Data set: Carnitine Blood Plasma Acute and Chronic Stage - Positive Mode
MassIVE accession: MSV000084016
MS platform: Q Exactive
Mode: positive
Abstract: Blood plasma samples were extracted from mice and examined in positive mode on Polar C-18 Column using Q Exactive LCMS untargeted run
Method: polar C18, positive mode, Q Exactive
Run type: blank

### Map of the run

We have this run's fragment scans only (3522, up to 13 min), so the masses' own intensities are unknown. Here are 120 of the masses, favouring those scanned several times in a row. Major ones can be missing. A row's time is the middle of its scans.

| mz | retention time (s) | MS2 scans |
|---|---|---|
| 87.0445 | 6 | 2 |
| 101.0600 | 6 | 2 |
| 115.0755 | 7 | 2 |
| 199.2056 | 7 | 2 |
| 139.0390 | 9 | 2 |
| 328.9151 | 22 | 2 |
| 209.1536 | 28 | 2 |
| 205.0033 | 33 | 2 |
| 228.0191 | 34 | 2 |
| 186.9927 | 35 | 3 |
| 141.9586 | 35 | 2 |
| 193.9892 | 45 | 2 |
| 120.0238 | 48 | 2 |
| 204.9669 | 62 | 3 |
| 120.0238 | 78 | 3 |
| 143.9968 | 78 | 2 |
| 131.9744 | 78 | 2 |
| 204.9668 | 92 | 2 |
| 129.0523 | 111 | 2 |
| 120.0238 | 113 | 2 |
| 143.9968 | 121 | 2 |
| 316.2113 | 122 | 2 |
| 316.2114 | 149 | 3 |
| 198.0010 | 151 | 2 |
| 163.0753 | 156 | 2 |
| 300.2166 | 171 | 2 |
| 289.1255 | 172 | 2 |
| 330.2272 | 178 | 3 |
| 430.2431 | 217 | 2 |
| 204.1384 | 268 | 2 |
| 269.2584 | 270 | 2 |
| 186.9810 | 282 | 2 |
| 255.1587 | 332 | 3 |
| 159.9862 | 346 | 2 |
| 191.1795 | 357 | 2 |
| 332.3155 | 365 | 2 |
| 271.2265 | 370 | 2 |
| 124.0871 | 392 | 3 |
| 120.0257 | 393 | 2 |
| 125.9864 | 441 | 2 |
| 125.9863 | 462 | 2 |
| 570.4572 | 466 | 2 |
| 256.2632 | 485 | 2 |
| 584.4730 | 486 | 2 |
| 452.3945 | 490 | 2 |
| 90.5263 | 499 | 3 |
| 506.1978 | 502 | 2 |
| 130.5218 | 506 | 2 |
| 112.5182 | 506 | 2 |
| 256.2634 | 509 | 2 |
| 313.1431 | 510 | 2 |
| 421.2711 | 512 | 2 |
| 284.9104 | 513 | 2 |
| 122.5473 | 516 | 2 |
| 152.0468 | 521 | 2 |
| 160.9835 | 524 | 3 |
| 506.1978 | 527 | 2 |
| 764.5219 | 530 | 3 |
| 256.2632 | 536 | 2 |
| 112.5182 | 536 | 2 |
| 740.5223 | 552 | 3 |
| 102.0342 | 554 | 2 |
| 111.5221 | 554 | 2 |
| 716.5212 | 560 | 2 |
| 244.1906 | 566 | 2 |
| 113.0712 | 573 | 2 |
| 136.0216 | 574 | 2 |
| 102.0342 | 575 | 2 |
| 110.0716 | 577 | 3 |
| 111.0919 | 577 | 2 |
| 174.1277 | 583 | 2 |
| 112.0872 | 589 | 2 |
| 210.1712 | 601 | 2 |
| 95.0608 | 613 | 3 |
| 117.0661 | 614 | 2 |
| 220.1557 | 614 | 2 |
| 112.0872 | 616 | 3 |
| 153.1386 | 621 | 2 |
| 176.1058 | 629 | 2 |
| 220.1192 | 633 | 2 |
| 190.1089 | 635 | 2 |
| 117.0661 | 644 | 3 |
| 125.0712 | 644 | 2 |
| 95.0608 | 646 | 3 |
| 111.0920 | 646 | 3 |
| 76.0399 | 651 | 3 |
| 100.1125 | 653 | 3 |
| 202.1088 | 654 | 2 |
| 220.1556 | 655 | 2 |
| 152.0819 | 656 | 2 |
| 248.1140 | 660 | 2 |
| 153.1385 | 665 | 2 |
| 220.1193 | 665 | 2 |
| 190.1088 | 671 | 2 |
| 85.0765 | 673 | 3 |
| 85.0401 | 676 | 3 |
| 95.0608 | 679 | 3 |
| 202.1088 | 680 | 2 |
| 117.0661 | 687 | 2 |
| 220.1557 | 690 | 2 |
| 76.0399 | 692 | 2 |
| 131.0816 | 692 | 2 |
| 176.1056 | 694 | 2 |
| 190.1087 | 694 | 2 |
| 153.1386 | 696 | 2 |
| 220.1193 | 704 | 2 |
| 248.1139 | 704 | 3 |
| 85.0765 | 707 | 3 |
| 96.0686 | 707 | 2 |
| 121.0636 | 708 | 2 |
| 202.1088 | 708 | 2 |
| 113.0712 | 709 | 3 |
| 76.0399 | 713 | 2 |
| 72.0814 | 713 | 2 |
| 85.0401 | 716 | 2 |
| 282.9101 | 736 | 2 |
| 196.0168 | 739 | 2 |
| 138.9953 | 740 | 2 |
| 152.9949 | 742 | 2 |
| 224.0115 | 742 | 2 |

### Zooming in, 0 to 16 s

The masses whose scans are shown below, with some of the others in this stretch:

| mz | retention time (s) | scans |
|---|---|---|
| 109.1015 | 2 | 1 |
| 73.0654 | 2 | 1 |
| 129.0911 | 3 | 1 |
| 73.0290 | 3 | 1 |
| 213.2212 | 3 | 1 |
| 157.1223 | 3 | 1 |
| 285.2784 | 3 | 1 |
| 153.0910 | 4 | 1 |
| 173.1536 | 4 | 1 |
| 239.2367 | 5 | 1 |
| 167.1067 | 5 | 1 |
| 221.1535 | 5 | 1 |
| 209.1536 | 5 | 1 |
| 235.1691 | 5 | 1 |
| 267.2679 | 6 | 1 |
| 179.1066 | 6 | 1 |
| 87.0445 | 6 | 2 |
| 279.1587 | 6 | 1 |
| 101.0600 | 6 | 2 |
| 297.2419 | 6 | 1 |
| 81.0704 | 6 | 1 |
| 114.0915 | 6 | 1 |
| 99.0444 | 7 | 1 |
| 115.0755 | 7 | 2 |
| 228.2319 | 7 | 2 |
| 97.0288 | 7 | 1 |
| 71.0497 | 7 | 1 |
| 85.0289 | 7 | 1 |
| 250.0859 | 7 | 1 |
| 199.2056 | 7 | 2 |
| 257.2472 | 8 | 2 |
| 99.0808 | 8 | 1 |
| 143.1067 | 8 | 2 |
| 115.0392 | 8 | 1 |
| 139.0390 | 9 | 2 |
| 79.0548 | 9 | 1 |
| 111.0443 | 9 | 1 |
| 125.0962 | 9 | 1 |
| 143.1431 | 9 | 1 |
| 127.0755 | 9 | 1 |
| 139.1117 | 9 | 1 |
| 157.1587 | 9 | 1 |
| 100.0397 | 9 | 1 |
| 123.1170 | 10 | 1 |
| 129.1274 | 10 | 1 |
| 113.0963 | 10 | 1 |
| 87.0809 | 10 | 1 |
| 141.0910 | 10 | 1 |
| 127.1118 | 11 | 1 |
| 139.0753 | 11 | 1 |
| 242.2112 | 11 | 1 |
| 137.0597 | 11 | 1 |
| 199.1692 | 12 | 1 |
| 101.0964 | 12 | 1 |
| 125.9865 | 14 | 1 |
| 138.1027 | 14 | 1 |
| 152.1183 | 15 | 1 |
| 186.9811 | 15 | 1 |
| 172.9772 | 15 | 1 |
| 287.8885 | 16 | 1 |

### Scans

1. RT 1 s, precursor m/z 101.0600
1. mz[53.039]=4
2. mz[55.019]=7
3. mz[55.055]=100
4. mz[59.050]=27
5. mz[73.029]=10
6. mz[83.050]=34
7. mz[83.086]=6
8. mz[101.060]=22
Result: Likely formula C5H8O2 ([M+H]+, ion C5H9O2+).
Ranked candidates for C5H8O2 [M+H]+: 5-valerolactone, O=C1CCCCO1 0.48; pent-2-enoic acid, CCC=CC(=O)O 0.09; 4-ethyloxetan-2-one, CCC1CC(=O)O1 0.05; none of these 0.38

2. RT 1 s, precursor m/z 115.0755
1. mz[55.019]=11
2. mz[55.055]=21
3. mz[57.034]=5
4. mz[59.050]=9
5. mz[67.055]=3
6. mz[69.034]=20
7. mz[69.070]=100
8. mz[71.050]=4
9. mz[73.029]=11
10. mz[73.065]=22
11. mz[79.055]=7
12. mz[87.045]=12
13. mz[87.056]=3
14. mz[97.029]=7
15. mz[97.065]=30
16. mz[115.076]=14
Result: Likely formula C6H10O2 ([M+H]+, ion C6H11O2+).

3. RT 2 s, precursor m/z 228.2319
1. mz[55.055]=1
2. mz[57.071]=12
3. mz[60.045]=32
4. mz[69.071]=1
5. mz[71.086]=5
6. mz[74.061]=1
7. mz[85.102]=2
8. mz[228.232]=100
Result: Fragments: 85.102 C6H13+, 71.086 C5H11+, 60.045 C2H6NO+, 57.071 C4H9+. Likely formula C14H29NO ([M+H]+, ion C14H30NO+).
Ranked candidates for C14H29NO [M+H]+: N-dodecylacetamide, CCCCCCCCCCCCNC(C)=O 0.48; none of these 0.52

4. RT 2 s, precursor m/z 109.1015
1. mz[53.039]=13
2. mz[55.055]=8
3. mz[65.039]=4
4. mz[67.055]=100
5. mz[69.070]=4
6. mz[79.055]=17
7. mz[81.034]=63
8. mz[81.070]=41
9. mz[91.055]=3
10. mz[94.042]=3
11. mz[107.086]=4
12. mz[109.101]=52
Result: Assigned ions: 81.070 C6H9+, 79.055 C6H7+, 67.055 C5H7+. Ion formula C8H13+; adduct and structure open.

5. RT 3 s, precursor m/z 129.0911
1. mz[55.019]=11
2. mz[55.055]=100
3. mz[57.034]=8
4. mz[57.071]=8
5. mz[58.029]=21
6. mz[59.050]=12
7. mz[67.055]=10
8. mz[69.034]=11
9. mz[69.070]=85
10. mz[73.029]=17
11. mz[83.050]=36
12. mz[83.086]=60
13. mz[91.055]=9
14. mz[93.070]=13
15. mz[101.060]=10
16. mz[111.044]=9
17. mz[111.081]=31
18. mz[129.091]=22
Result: Assigned product ions: 83.086 C6H11+, 83.050 C5H7O+, 69.070 C5H9+, 55.055 C4H7+. Likely formula C7H12O2 ([M+H]+, ion C7H13O2+).

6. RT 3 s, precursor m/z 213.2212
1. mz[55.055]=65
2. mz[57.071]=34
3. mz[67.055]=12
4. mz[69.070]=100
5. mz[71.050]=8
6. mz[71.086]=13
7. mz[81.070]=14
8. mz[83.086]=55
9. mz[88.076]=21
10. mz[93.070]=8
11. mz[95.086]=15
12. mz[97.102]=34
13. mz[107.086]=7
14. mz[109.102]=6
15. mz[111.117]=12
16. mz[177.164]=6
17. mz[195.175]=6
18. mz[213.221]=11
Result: Fragment formulas: 83.086 C6H11+, 69.070 C5H9+, 55.055 C4H7+. Likely formula C14H28O ([M+H]+, ion C14H29O+). Class: Fatty Acyls.

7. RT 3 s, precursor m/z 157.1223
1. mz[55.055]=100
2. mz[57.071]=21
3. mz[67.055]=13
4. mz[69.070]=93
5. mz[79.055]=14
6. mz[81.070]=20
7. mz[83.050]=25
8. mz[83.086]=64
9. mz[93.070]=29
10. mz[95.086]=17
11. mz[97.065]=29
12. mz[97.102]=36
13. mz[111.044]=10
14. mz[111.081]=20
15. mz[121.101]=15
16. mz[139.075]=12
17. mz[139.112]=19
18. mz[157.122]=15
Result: Likely formula C9H16O2 ([M+H]+, ion C9H17O2+). Class: Lactones.
Ranked candidates for C9H16O2 [M+H]+: Hept-trans-2-en-1-yl acetate, CCCCC=CCOC(C)=O 0.07; hex-2-en-1-yl propanoate, CCCC=CCOC(=O)CC 0.06; Delta-nonalactone, CCCCC1CCCC(=O)O1 0.04; Allyl hexanoate, C=CCOC(=O)CCCCC 0.03; none of these 0.80

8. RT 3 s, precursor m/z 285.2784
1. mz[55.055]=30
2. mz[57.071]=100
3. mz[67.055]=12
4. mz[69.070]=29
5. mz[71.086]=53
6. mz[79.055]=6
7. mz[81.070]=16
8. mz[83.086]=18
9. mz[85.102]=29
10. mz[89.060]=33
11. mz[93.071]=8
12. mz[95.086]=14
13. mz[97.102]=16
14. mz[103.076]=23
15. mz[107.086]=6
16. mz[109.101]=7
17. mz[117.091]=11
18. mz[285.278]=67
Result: Fragment formulas: 103.076 C5H11O2+, 85.102 C6H13+, 71.086 C5H11+, 69.070 C5H9+, 57.071 C4H9+, 55.055 C4H7+. [M+H]+ of C18H36O2; a weak lead is stearic acid, CCCCCCCCCCCCCCCCCC(=O)O or something close to it.

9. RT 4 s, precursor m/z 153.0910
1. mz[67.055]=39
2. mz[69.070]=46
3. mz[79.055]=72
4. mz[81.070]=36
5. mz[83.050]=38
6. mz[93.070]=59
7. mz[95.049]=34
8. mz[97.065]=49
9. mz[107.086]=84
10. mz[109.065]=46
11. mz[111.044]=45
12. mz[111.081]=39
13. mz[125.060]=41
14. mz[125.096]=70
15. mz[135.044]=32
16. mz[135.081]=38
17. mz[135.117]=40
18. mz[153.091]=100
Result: Ion formula C9H13O2+; adduct and structure open.

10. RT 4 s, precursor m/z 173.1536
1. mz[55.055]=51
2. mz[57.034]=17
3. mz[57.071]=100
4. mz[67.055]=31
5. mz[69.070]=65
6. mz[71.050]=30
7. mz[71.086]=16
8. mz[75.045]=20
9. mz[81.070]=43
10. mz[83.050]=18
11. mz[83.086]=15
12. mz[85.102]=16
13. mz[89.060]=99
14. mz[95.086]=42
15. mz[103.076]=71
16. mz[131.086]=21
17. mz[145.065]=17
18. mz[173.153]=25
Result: Ion formula C10H21O2+; adduct and structure open.

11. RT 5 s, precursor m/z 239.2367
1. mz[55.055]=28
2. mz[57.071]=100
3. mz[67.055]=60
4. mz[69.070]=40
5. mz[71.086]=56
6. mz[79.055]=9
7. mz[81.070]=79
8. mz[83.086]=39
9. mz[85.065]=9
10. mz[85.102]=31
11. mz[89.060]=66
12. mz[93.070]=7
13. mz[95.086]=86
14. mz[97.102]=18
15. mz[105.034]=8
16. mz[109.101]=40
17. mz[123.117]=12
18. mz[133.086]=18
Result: Ion formula C16H31O+; adduct and structure open.

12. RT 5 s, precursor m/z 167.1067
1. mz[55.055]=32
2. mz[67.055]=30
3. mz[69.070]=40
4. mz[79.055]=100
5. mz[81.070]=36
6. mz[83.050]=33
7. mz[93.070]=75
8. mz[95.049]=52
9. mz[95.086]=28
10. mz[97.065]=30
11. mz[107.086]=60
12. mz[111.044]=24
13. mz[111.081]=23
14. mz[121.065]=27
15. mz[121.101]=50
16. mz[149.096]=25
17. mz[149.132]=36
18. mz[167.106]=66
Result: Ion formula C10H15O2+; adduct and structure open.

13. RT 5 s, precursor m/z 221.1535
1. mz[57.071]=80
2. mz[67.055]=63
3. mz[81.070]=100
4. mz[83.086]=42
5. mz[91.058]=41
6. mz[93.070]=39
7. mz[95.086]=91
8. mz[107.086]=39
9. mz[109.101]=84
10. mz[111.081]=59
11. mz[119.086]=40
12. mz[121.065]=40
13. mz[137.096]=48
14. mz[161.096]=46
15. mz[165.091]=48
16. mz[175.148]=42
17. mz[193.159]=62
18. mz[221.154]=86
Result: Assigned ions: 109.101 C8H13+, 95.086 C7H11+, 81.070 C6H9+, 57.071 C4H9+. Ion formula C14H21O2+; adduct and structure open.

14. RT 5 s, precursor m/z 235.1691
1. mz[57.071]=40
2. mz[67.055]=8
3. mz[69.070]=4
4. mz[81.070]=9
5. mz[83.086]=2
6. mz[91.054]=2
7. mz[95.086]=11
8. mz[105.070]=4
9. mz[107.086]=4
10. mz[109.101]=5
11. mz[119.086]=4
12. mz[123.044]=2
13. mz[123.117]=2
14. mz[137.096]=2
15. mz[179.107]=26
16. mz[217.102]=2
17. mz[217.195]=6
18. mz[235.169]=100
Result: [M+H]+ of C15H22O2; a weak lead is 3,5-Ditert-butyl-4-hydroxybenzaldehyde, CC(C)(C)c1cc(C=O)cc(C(C)(C)C)c1O or something close to it.
Ranked candidates for C15H22O2 [M+H]+: 3,5-Ditert-butyl-4-hydroxybenzaldehyde, CC(C)(C)c1cc(C=O)cc(C(C)(C)C)c1O 0.37; 3,5-Di-tert-butylsalicylaldehyde, CC(C)(C)c1cc(C=O)c(O)c(C(C)(C)C)c1 0.12; none of these 0.51

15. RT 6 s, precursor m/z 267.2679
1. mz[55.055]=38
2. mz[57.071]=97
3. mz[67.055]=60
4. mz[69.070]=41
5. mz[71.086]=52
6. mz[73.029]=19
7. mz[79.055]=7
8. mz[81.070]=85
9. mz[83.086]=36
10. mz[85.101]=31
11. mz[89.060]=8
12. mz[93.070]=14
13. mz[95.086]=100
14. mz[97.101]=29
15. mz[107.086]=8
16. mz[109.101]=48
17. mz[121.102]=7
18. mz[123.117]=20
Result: Appears at about the same time as scan 8, and the two masses fit one molecule, C18H36O2, as [M+H]+ there and [M+H-H2O]+ here. The ion is then C18H35O+.

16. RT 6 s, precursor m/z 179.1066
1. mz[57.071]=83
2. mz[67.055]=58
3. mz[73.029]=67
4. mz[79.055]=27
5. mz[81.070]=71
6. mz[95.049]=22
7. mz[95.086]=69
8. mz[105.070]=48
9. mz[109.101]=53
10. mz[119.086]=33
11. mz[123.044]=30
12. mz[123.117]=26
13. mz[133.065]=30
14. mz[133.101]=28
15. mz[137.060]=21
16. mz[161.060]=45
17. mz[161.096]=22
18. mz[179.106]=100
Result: Ion formula C11H15O2+; adduct and structure open. May be an in-source fragment.

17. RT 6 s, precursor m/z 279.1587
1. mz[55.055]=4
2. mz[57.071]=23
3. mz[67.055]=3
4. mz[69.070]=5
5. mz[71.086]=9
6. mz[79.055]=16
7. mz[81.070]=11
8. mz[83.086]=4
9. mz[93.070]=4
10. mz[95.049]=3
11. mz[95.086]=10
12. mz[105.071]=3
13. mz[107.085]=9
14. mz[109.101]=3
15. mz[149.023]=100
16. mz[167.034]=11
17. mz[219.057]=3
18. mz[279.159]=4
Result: Likely formula C16H22O4 ([M+H]+, ion C16H23O4+).
Ranked candidates for C16H22O4 [M+H]+: Mono(2-ethylhexyl) terephthalate, CCCCC(CC)COC(=O)c1ccc(C(=O)O)cc1 0.05; Dibutyl terephthalate, CCCCOC(=O)c1ccc(C(=O)OCCCC)cc1 0.04; bis(2-methylpropyl) benzene-1,4-dicarboxylate, CC(C)COC(=O)c1ccc(C(=O)OCC(C)C)cc1 0.04; none of these 0.87

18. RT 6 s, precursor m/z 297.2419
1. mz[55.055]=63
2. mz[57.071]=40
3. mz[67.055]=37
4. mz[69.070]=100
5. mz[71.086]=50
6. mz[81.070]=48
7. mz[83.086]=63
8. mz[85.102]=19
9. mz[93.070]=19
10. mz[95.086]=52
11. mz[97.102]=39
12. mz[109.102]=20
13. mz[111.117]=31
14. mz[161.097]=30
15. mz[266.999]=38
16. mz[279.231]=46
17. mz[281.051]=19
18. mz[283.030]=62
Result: Ion formula C18H33O3+; adduct and structure open.

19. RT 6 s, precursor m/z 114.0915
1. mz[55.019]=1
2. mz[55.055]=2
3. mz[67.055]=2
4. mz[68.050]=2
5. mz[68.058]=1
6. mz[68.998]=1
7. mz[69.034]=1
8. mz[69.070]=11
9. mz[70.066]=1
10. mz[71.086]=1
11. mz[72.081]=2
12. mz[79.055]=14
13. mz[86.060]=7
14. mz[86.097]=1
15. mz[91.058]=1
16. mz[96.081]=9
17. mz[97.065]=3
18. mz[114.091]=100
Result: Fragments: 96.081 C6H10N+, 86.060 C4H8NO+, 79.055 C6H7+, 69.070 C5H9+. Ion formula C6H12NO+; adduct and structure open.

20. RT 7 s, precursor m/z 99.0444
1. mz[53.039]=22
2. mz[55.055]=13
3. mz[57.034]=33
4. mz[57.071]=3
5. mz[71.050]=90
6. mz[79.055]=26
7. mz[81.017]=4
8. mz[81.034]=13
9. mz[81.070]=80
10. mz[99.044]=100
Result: Assigned product ions: 71.050 C4H7O+, 57.034 C3H5O+. Ion formula C5H7O2+; adduct and structure open.

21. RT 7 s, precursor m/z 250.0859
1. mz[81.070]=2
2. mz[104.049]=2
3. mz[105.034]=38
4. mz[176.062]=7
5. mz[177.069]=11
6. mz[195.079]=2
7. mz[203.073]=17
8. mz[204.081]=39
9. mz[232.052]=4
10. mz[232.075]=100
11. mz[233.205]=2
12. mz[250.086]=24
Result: The precursor loses H2O (water) to 232.075, CH2O2 (formic acid (or H2O + CO)) to 204.081. [M+H]+, C16H11NO2, N#CC(C(=O)O)=C(c1ccccc1)c1ccccc1, 2-Cyano-3,3-diphenylacrylic acid [level 2]

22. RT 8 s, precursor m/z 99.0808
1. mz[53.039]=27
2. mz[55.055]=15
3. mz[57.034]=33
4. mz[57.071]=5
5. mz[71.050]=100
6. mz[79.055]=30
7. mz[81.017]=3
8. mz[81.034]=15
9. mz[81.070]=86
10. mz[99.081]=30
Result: Fragment formulas: 81.070 C6H9+, 71.050 C4H7O+, 57.071 C4H9+, 57.034 C3H5O+, 55.055 C4H7+, 53.039 C4H5+. Likely formula C6H10O ([M+H]+, ion C6H11O+).
Ranked candidates for C6H10O [M+H]+: hexenal, CCCC=CC=O 0.32; Cyclohexanone, O=C1CCCCC1 0.13; 4-hexen-3-one, CC=CC(=O)CC 0.04; none of these 0.51

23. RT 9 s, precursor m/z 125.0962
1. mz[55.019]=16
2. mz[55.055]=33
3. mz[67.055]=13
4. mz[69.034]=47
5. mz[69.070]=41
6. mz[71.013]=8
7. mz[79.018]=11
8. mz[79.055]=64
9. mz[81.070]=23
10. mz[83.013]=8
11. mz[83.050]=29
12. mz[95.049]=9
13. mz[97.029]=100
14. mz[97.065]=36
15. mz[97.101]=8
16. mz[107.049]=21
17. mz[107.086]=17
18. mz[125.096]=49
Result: Ion formula C8H13O+; adduct and structure open.

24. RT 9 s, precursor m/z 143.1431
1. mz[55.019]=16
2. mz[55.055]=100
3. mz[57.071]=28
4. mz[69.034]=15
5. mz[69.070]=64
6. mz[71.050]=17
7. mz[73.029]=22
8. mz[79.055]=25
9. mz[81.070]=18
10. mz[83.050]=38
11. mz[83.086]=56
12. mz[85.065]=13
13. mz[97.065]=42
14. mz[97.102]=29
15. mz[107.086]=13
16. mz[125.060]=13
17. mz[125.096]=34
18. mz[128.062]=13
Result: Likely formula C9H18O ([M+H]+, ion C9H19O+).

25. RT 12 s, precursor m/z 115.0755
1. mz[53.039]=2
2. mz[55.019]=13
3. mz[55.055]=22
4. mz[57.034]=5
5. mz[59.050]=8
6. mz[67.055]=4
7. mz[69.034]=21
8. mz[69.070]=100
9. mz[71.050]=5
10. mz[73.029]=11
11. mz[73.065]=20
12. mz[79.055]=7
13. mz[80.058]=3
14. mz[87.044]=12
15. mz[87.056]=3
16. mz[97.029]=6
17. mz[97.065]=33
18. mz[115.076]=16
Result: Likely formula C6H10O2 ([M+H]+, ion C6H11O2+).

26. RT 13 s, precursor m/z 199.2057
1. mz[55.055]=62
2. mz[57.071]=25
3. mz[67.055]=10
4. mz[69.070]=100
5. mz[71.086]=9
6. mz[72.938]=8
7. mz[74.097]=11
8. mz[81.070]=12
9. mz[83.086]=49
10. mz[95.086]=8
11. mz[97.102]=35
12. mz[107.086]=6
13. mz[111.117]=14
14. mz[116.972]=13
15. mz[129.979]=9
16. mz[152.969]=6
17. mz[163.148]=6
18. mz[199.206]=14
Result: Likely formula C13H26O ([M+H]+, ion C13H27O+).

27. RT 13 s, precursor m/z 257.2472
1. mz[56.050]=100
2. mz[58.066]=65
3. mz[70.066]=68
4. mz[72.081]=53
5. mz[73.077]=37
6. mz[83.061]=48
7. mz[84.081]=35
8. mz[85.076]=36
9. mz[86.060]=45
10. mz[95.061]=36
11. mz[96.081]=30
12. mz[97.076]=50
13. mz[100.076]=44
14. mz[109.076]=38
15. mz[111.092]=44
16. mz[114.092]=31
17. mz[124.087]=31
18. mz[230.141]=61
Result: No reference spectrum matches. Formula: undetermined. Fragments with one fitting formula: 56.050 C3H6N+.

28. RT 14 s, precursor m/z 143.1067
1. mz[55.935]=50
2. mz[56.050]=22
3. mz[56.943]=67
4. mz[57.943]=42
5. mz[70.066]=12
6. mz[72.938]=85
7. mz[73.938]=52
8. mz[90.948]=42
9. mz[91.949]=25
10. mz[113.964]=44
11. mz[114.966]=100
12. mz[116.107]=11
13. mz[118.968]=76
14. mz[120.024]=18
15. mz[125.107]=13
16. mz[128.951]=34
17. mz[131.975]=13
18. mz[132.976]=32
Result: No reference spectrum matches. Formula: undetermined. Fragments with one fitting formula: 70.066 C4H8N+.

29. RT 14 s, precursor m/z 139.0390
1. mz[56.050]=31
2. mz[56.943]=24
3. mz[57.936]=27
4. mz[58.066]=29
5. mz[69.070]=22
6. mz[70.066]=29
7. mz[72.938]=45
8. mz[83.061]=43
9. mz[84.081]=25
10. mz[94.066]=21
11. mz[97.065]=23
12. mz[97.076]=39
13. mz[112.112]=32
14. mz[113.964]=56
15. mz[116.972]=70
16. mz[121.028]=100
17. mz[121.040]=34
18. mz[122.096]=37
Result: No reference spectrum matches. Formula: undetermined. Precursor loses H2O to 121.028.

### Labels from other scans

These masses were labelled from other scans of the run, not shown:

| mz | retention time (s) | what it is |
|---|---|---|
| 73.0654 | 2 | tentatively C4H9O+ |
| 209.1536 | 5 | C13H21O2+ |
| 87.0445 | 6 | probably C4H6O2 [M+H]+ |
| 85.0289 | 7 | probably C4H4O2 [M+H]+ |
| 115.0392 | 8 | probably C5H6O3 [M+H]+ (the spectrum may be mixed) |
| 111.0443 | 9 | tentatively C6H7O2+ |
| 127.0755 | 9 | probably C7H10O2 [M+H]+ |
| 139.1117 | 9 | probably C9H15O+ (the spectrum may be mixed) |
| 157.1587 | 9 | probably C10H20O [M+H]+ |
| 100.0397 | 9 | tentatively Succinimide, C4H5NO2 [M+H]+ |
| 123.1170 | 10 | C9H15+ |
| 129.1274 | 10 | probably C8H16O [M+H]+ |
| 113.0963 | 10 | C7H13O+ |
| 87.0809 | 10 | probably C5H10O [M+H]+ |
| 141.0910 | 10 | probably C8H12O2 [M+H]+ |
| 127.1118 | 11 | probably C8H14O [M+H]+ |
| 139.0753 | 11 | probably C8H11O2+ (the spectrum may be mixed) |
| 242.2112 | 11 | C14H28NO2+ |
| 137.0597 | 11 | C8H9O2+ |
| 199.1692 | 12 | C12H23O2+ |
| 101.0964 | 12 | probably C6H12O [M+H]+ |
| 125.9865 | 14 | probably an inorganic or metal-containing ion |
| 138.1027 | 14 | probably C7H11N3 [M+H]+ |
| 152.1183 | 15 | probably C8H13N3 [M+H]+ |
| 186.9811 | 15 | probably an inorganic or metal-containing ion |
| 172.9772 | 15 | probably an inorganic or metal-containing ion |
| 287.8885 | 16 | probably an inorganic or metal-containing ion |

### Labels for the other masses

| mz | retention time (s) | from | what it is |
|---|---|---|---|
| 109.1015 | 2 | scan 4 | C8H13+ |
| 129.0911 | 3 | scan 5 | probably C7H12O2 [M+H]+ |
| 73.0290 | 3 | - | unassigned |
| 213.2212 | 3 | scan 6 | probably C14H28O [M+H]+ |
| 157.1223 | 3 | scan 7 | probably C9H16O2 [M+H]+ |
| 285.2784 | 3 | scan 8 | tentatively stearic acid or an isomer, C18H36O2 [M+H]+ |
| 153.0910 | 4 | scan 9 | C9H13O2+ |
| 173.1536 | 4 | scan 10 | C10H21O2+ |
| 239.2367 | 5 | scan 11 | C16H31O+ |
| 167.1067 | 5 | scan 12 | C10H15O2+ |
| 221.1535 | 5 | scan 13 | C14H21O2+ |
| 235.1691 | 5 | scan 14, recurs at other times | tentatively 3,5-Ditert-butyl-4-hydroxybenzaldehyde or an isomer, C15H22O2 [M+H]+, usually a lab contaminant (perhaps background, or a peak's tail) |
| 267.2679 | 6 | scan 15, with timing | probably [M+H-H2O]+ of the molecule that gives 285.2784 (tentatively stearic acid or an isomer) |
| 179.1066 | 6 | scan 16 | C11H15O2+ |
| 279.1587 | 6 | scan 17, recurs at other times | probably C16H22O4 [M+H]+ (perhaps background, or a peak's tail) |
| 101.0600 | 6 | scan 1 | probably C5H8O2 [M+H]+ |
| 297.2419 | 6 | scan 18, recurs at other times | C18H33O3+ (perhaps background, or a peak's tail) |
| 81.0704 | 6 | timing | probably [M+H-H2O]+ of the molecule that gives 99.0808 (C6H10O) |
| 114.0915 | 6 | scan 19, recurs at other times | C6H12NO+ (perhaps background, or a peak's tail) |
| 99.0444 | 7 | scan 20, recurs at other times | C5H7O2+ (perhaps background, or a peak's tail) |
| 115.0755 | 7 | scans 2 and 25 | probably C6H10O2 [M+H]+ |
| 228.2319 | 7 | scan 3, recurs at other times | probably C14H29NO [M+H]+ (perhaps background, or a peak's tail) |
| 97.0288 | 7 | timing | probably [M+H-H2O]+ of the molecule that gives 115.0392 (C5H6O3) |
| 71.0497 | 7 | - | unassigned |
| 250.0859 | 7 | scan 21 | putatively 2-Cyano-3,3-diphenylacrylic acid, C16H11NO2 [M+H]+ |
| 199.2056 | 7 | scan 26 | probably C13H26O [M+H]+ |
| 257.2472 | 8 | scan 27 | unassigned |
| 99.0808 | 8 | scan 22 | probably C6H10O [M+H]+ |
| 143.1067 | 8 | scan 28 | unassigned |
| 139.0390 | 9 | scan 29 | unassigned |
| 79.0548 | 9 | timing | probably [M+H-2H2O]+ of the molecule that gives 115.0755 (C6H10O2) |
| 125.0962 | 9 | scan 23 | C8H13O+ |
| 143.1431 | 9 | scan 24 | probably C9H18O [M+H]+ |

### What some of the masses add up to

- At 3 s, 2 masses probably come from one molecule, tentatively stearic acid or an isomer (C18H36O2): 285.2784 [M+H]+ and 267.2679 [M+H-H2O]+.
- At 7 s, 2 masses probably come from one molecule, C6H10O2: 115.0755 [M+H]+ and 79.0548 [M+H-2H2O]+.
- At 8 s, 2 masses probably come from one molecule, C6H10O: 99.0808 [M+H]+ and 81.0704 [M+H-H2O]+.
- At 8 s, 2 masses probably come from one molecule, C5H6O3: 115.0392 [M+H]+ and 97.0288 [M+H-H2O]+.